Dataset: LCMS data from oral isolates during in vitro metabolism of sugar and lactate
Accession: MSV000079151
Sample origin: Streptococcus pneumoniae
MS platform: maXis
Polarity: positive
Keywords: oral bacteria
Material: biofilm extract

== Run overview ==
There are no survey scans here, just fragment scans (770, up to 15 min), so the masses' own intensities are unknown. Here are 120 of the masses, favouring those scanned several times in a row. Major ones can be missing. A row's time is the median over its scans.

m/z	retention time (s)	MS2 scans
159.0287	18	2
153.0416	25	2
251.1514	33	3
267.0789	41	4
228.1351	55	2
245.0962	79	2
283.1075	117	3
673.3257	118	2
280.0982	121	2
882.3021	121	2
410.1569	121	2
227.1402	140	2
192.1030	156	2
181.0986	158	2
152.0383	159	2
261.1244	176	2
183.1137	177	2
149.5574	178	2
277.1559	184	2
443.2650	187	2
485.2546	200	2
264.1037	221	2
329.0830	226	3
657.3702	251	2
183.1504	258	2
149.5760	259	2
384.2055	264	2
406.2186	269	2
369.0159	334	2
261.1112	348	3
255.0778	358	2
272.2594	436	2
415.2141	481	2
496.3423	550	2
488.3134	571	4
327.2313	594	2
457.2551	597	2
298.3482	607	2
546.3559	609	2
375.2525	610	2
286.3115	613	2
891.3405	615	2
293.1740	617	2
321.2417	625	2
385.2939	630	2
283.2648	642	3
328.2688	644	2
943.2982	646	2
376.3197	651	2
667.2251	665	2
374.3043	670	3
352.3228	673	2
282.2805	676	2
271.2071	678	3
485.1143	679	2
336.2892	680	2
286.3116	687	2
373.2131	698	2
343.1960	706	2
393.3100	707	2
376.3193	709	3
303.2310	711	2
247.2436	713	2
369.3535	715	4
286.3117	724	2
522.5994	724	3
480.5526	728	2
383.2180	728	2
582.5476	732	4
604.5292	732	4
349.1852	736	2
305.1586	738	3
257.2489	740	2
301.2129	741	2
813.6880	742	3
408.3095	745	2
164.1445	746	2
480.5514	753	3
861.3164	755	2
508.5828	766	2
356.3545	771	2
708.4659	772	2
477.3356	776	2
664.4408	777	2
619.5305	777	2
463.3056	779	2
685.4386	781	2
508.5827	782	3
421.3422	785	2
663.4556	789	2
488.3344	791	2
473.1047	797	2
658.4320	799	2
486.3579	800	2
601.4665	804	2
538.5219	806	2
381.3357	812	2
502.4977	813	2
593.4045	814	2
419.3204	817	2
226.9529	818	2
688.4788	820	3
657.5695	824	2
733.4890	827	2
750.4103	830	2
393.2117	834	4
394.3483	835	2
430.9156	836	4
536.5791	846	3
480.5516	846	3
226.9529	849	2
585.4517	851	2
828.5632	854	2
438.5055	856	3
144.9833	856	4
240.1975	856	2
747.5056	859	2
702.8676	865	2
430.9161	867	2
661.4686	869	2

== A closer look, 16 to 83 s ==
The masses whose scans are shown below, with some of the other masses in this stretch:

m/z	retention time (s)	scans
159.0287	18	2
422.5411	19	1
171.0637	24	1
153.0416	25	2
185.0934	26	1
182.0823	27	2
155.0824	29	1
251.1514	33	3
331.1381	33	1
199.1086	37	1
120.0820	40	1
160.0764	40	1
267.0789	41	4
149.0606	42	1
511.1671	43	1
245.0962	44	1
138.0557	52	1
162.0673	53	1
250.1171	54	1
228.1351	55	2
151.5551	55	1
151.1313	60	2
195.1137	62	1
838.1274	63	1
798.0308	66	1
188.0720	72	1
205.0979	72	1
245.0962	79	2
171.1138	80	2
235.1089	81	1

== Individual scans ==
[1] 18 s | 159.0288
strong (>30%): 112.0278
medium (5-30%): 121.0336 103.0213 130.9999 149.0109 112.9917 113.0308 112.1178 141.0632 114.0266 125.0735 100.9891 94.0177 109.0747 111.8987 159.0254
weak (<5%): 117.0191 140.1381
Ion formula probably C5H4N4NaO+. This ion alone may not settle the call. Some main peaks are unassigned, so the spectrum may be mixed.

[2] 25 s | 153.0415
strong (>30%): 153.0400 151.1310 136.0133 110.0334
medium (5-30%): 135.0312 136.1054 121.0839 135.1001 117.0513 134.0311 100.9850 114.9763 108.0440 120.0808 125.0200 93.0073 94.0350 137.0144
Composition C5H5N4O2+; not identified further.

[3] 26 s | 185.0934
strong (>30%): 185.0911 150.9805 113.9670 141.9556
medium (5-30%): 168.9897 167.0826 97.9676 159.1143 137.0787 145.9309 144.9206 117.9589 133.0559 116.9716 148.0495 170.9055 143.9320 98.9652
Ion formula probably C8H13N2O3+. This scan alone may not settle the call. Some main peaks are unassigned, so the spectrum may be mixed.

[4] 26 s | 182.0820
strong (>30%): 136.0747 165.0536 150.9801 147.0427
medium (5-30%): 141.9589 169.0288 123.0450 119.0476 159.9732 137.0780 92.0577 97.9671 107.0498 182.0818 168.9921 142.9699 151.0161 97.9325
C9H12NO3+; most likely C9H11NO3 as [M+H]+. No structure assigned. Estimated probability 0.89.
Peaks: 182.0818: C9H12NO3+ precursor | 165.0536: C9H9O3+ | 147.0427: C9H7O2+ | 136.0747: C8H10NO+ | 123.0450: C7H7O2+ | 119.0476: C8H7O+ | 107.0498: C7H7O+
Structure candidates for C9H11NO3 [M+H]+, most likely first: Tyrosine, NC(Cc1ccc(O)cc1)C(=O)O 0.34 | o-Tyrosine, NC(Cc1ccccc1O)C(=O)O 0.04 | 3-Hydroxyphenylalanine, NC(Cc1cccc(O)c1)C(=O)O 0.03 | other 0.59

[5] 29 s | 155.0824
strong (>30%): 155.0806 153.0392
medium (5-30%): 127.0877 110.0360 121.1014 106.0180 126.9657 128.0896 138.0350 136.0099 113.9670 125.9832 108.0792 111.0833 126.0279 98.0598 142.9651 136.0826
Ion formula probably C7H11N2O2+. This scan alone may not settle the call.

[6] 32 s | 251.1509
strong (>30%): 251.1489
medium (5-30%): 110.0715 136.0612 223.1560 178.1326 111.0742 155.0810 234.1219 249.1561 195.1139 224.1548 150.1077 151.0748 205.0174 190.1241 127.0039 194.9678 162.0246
Ion formula probably C12H19N4O2+. This scan alone may not settle the call.

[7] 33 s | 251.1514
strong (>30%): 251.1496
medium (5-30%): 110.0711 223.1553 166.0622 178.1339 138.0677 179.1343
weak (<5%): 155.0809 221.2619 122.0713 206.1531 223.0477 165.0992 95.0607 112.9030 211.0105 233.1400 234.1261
C12H19N4O2+; most likely C12H18N4O2 as [M+H]+. No structure assigned. Estimated probability 0.76.
Peaks: 251.1496: C12H19N4O2+ precursor | 233.1400: C12H17N4O+ | 223.1553: C11H19N4O+ | 178.1339: C10H16N3+ | 166.0622: C7H8N3O2+ | 155.0809: C7H11N2O2+ | 122.0713: C6H8N3+ | 110.0711: C5H8N3+ | 95.0607: C5H7N2+

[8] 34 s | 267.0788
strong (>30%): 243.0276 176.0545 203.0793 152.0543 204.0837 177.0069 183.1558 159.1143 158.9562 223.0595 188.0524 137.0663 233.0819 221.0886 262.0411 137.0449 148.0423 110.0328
Ion formula probably C10H16N2NaO3S+. This scan alone may not settle the call. Estimated probability 0.61.
Peaks: 221.0886: C9H14N2NaO3+ | 203.0793: C9H12N2NaO2+ | 177.0069: C6H6N2NaOS+ | 159.1143: C7H15N2O2+ | 152.0543: C8H10NS+ | 148.0423: C5H10NO2S+ | 137.0663: C5H10N2NaO+
Structure candidates for C10H16N2O3S [M+Na]+, most likely first: Cyclo(L-Pro-OMet), C[S+]([O-])CCC1NC(=O)C2CCCN2C1=O 0.22 | other 0.78

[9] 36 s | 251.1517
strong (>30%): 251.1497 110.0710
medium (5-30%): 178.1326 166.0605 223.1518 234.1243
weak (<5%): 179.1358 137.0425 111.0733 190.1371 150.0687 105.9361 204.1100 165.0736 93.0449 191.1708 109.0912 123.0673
C12H19N4O2+; most likely C12H18N4O2 as [M+H]+. No structure assigned. Estimated probability 0.83.
Peaks: 251.1497: C12H19N4O2+ precursor | 234.1243: C12H16N3O2+ | 178.1326: C10H16N3+ | 166.0605: C7H8N3O2+ | 123.0673: C5H7N4+ | 110.0710: C5H8N3+ | 93.0449: C5H5N2+

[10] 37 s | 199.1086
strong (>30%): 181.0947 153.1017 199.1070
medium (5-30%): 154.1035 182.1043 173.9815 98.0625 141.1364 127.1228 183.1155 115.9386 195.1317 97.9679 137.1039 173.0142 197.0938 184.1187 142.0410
Ion formula probably C9H15N2O3+. Estimated probability 0.77.
Peaks: 199.1070: C9H15N2O3+ precursor | 181.0947: C9H13N2O2+ | 153.1017: C8H13N2O+ | 127.1228: C7H15N2+

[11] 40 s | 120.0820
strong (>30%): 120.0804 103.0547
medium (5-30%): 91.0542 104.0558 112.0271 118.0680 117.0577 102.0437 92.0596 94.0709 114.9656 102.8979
Composition C8H10N+; not identified further. This scan alone may not settle the call. Estimated probability 0.98.
Peaks: 120.0804: C8H10N+ precursor | 103.0547: C8H7+ | 91.0542: C7H7+

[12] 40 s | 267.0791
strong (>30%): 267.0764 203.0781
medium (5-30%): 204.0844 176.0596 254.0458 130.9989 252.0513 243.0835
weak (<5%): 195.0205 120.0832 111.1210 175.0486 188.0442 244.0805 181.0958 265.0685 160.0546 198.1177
Ion formula probably C10H16N2NaO3S+. This scan alone may not settle the call. Estimated probability 0.66.
Peaks: 267.0764: C10H16N2NaO3S+ precursor | 203.0781: C9H12N2NaO2+ | 175.0486: C7H8N2NaO2+ | 120.0832: C5H14NS+
Structure candidates for C10H16N2O3S [M+Na]+, most likely first: Cyclo(L-Pro-OMet), C[S+]([O-])CCC1NC(=O)C2CCCN2C1=O 0.26 | other 0.74

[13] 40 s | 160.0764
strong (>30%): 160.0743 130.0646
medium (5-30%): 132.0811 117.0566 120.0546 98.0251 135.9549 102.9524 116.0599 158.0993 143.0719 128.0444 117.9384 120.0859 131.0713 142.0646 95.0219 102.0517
C10H10NO+; most likely C10H9NO as [M+H]+. No structure assigned.

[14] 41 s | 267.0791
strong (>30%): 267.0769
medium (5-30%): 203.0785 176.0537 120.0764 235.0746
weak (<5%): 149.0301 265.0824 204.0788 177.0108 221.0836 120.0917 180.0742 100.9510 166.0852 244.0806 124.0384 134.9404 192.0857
Ion formula probably C10H16N2NaO3S+. This scan alone may not settle the call. Estimated probability 0.68.
Peaks: 267.0769: C10H16N2NaO3S+ precursor | 203.0785: C9H12N2NaO2+ | 176.0537: C10H10NS+ | 149.0301: C5H6N2NaO2+ | 120.0764: C6H11NNa+
Structure candidates for C10H16N2O3S [M+Na]+, most likely first: Cyclo(L-Pro-OMet), C[S+]([O-])CCC1NC(=O)C2CCCN2C1=O 0.26 | other 0.74

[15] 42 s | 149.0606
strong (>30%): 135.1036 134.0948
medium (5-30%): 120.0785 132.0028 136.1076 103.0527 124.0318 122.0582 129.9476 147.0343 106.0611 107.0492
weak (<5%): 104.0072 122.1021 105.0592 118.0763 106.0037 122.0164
Composition C9H9O2+; not identified further. This scan alone may not settle the call. Some main peaks are unassigned, so the spectrum may be mixed.

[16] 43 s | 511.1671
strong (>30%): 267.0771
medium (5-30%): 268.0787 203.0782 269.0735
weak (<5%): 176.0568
Ion formula probably C20H32N4NaO6S2+. Estimated probability 0.88.

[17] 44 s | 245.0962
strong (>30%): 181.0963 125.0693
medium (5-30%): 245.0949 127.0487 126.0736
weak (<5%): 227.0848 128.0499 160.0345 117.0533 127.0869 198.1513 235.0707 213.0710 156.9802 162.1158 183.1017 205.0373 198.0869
[M+H]+ of C10H16N2O3S; a weak lead is Cyclo(L-Pro-OMet), C[S+]([O-])CCC1NC(=O)C2CCCN2C1=O or something close to it. Estimated probability 0.57. Likely class: Carboxylic acids and derivatives.
Peaks: 245.0949: C10H17N2O3S+ precursor | 181.0963: C9H13N2O2+ | 127.0487: C5H7N2O2+ | 125.0693: C6H9N2O+

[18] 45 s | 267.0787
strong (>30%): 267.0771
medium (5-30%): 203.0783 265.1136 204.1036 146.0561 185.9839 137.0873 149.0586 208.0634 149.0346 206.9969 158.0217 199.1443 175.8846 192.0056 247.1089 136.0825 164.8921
Appears at about the same time as scan 17, and the two masses fit one molecule, C10H16N2O3S, as [M+H]+ there and [M+Na]+ here. So this ion is probably C10H16N2NaO3S+.

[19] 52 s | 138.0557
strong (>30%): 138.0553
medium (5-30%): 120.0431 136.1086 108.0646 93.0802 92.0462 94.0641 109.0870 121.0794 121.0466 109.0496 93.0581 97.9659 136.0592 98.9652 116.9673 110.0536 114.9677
Composition C7H8NO2+; not identified further.

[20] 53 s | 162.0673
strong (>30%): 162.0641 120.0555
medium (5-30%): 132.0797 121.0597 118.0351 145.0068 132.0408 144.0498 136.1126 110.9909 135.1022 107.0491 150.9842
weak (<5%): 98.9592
Ion formula probably C8H8N3O+. This spectrum alone may not be enough to confirm it.

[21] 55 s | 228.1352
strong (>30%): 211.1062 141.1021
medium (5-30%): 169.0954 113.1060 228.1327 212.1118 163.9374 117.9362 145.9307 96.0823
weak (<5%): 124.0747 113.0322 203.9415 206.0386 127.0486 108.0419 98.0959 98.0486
Ion formula probably C10H18N3O3+. Estimated probability 0.58.
Peaks: 228.1327: C10H18N3O3+ precursor | 211.1062: C10H15N2O3+ | 169.0954: C8H13N2O2+ | 141.1021: C7H13N2O+ | 127.0486: C5H7N2O2+ | 124.0747: C7H10NO+ | 113.1060: C6H13N2+ | 96.0823: C6H10N+
Structure candidates for C10H17N3O3 [M+H]+, most likely first: CC(C)CC1NC(=O)C(CC(N)=O)NC1=O 0.19 | Cordycedipeptide A, CCC(C)C1NC(=O)C(CC(N)=O)NC1=O 0.10 | other 0.71

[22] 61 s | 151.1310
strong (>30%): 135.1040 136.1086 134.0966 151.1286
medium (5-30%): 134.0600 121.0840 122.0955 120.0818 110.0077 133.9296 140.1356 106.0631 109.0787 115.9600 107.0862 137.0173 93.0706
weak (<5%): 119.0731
By mass alone: 121.0840 C5H13O3+. Formula: undetermined. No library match.

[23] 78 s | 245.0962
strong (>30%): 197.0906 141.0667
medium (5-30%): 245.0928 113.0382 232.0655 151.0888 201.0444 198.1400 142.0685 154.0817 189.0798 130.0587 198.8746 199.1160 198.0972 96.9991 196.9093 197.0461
[M+H]+ of C10H16N2O3S; a weak lead is CSCCC1NC(=O)C2CC(O)CN2C1=O or something close to it. This scan alone may not settle the call. Estimated probability 0.51.
Peaks: 245.0928: C10H17N2O3S+ precursor | 197.0906: C9H13N2O3+ | 141.0667: C6H9N2O2+ | 113.0382: C9H5+

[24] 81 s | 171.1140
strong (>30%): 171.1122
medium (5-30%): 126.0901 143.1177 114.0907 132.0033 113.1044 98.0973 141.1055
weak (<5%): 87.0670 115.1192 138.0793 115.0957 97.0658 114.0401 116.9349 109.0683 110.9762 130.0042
C8H15N2O2+; most likely C8H14N2O2 as [M+H]+. No structure assigned. Estimated probability 0.84.
Peaks: 171.1122: C8H15N2O2+ precursor | 143.1177: C7H15N2O+ | 126.0901: C7H12NO+ | 114.0907: C6H12NO+ | 98.0973: C6H12N+ | 97.0658: C6H9O+
Structure candidates for C8H14N2O2 [M+H]+, most likely first: Levetiracetam, CCC(C(N)=O)N1CCCC1=O 0.19 | 2-methyl-5-propan-2-yl-2,5-dihydropyrazine-3,6-diol, CC1N=C(O)C(C(C)C)N=C1O 0.19 | other 0.62

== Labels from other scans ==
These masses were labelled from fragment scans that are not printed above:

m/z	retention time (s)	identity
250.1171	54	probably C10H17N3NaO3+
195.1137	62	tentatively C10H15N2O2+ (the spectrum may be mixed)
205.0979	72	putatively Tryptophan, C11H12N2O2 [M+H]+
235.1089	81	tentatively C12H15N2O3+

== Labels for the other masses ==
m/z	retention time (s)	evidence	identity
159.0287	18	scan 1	tentatively C5H4N4NaO+ (the spectrum may be mixed)
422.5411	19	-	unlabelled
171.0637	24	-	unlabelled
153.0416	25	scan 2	probably C5H5N4O2+
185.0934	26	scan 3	tentatively C8H13N2O3+ (the spectrum may be mixed)
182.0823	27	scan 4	probably C9H11NO3 [M+H]+
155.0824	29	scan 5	tentatively C7H11N2O2+
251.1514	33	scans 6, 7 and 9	probably C12H18N4O2 [M+H]+
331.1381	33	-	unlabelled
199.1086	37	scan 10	tentatively C9H15N2O3+
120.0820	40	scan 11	probably C8H10N+
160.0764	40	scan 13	probably C10H9NO [M+H]+
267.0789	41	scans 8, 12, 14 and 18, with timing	probably [M+Na]+ of the molecule that gives 245.0962 (tentatively Cyclo(L-Pro-OMet) or an isomer)
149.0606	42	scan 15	probably C9H9O2+ (the spectrum may be mixed)
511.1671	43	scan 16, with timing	probably [2M+Na]+ of the molecule that gives 245.0962 (tentatively Cyclo(L-Pro-OMet) or an isomer)
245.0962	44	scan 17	tentatively Cyclo(L-Pro-OMet) or an isomer, C10H16N2O3S [M+H]+
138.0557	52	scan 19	probably C7H8NO2+
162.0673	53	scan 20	tentatively C8H8N3O+
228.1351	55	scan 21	tentatively C10H18N3O3+
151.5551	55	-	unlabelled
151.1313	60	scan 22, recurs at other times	unlabelled (perhaps background, or a peak's tail)
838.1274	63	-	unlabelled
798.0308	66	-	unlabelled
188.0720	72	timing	probably [M+H-NH3]+ of the molecule that gives 205.0979 (putatively Tryptophan)
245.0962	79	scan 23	tentatively CSCCC1NC(=O)C2CC(O)CN2C1=O or an isomer, C10H16N2O3S [M+H]+
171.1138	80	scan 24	probably C8H14N2O2 [M+H]+

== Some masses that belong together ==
- At 44 s, 3 masses probably come from one molecule, tentatively Cyclo(L-Pro-OMet) or an isomer (C10H16N2O3S): 245.0962 [M+H]+, 267.0789 [M+Na]+ and 511.1671 [2M+Na]+.
- At 72 s, 2 masses probably come from one molecule, putatively Tryptophan (C11H12N2O2): 205.0979 [M+H]+ and 188.0720 [M+H-NH3]+.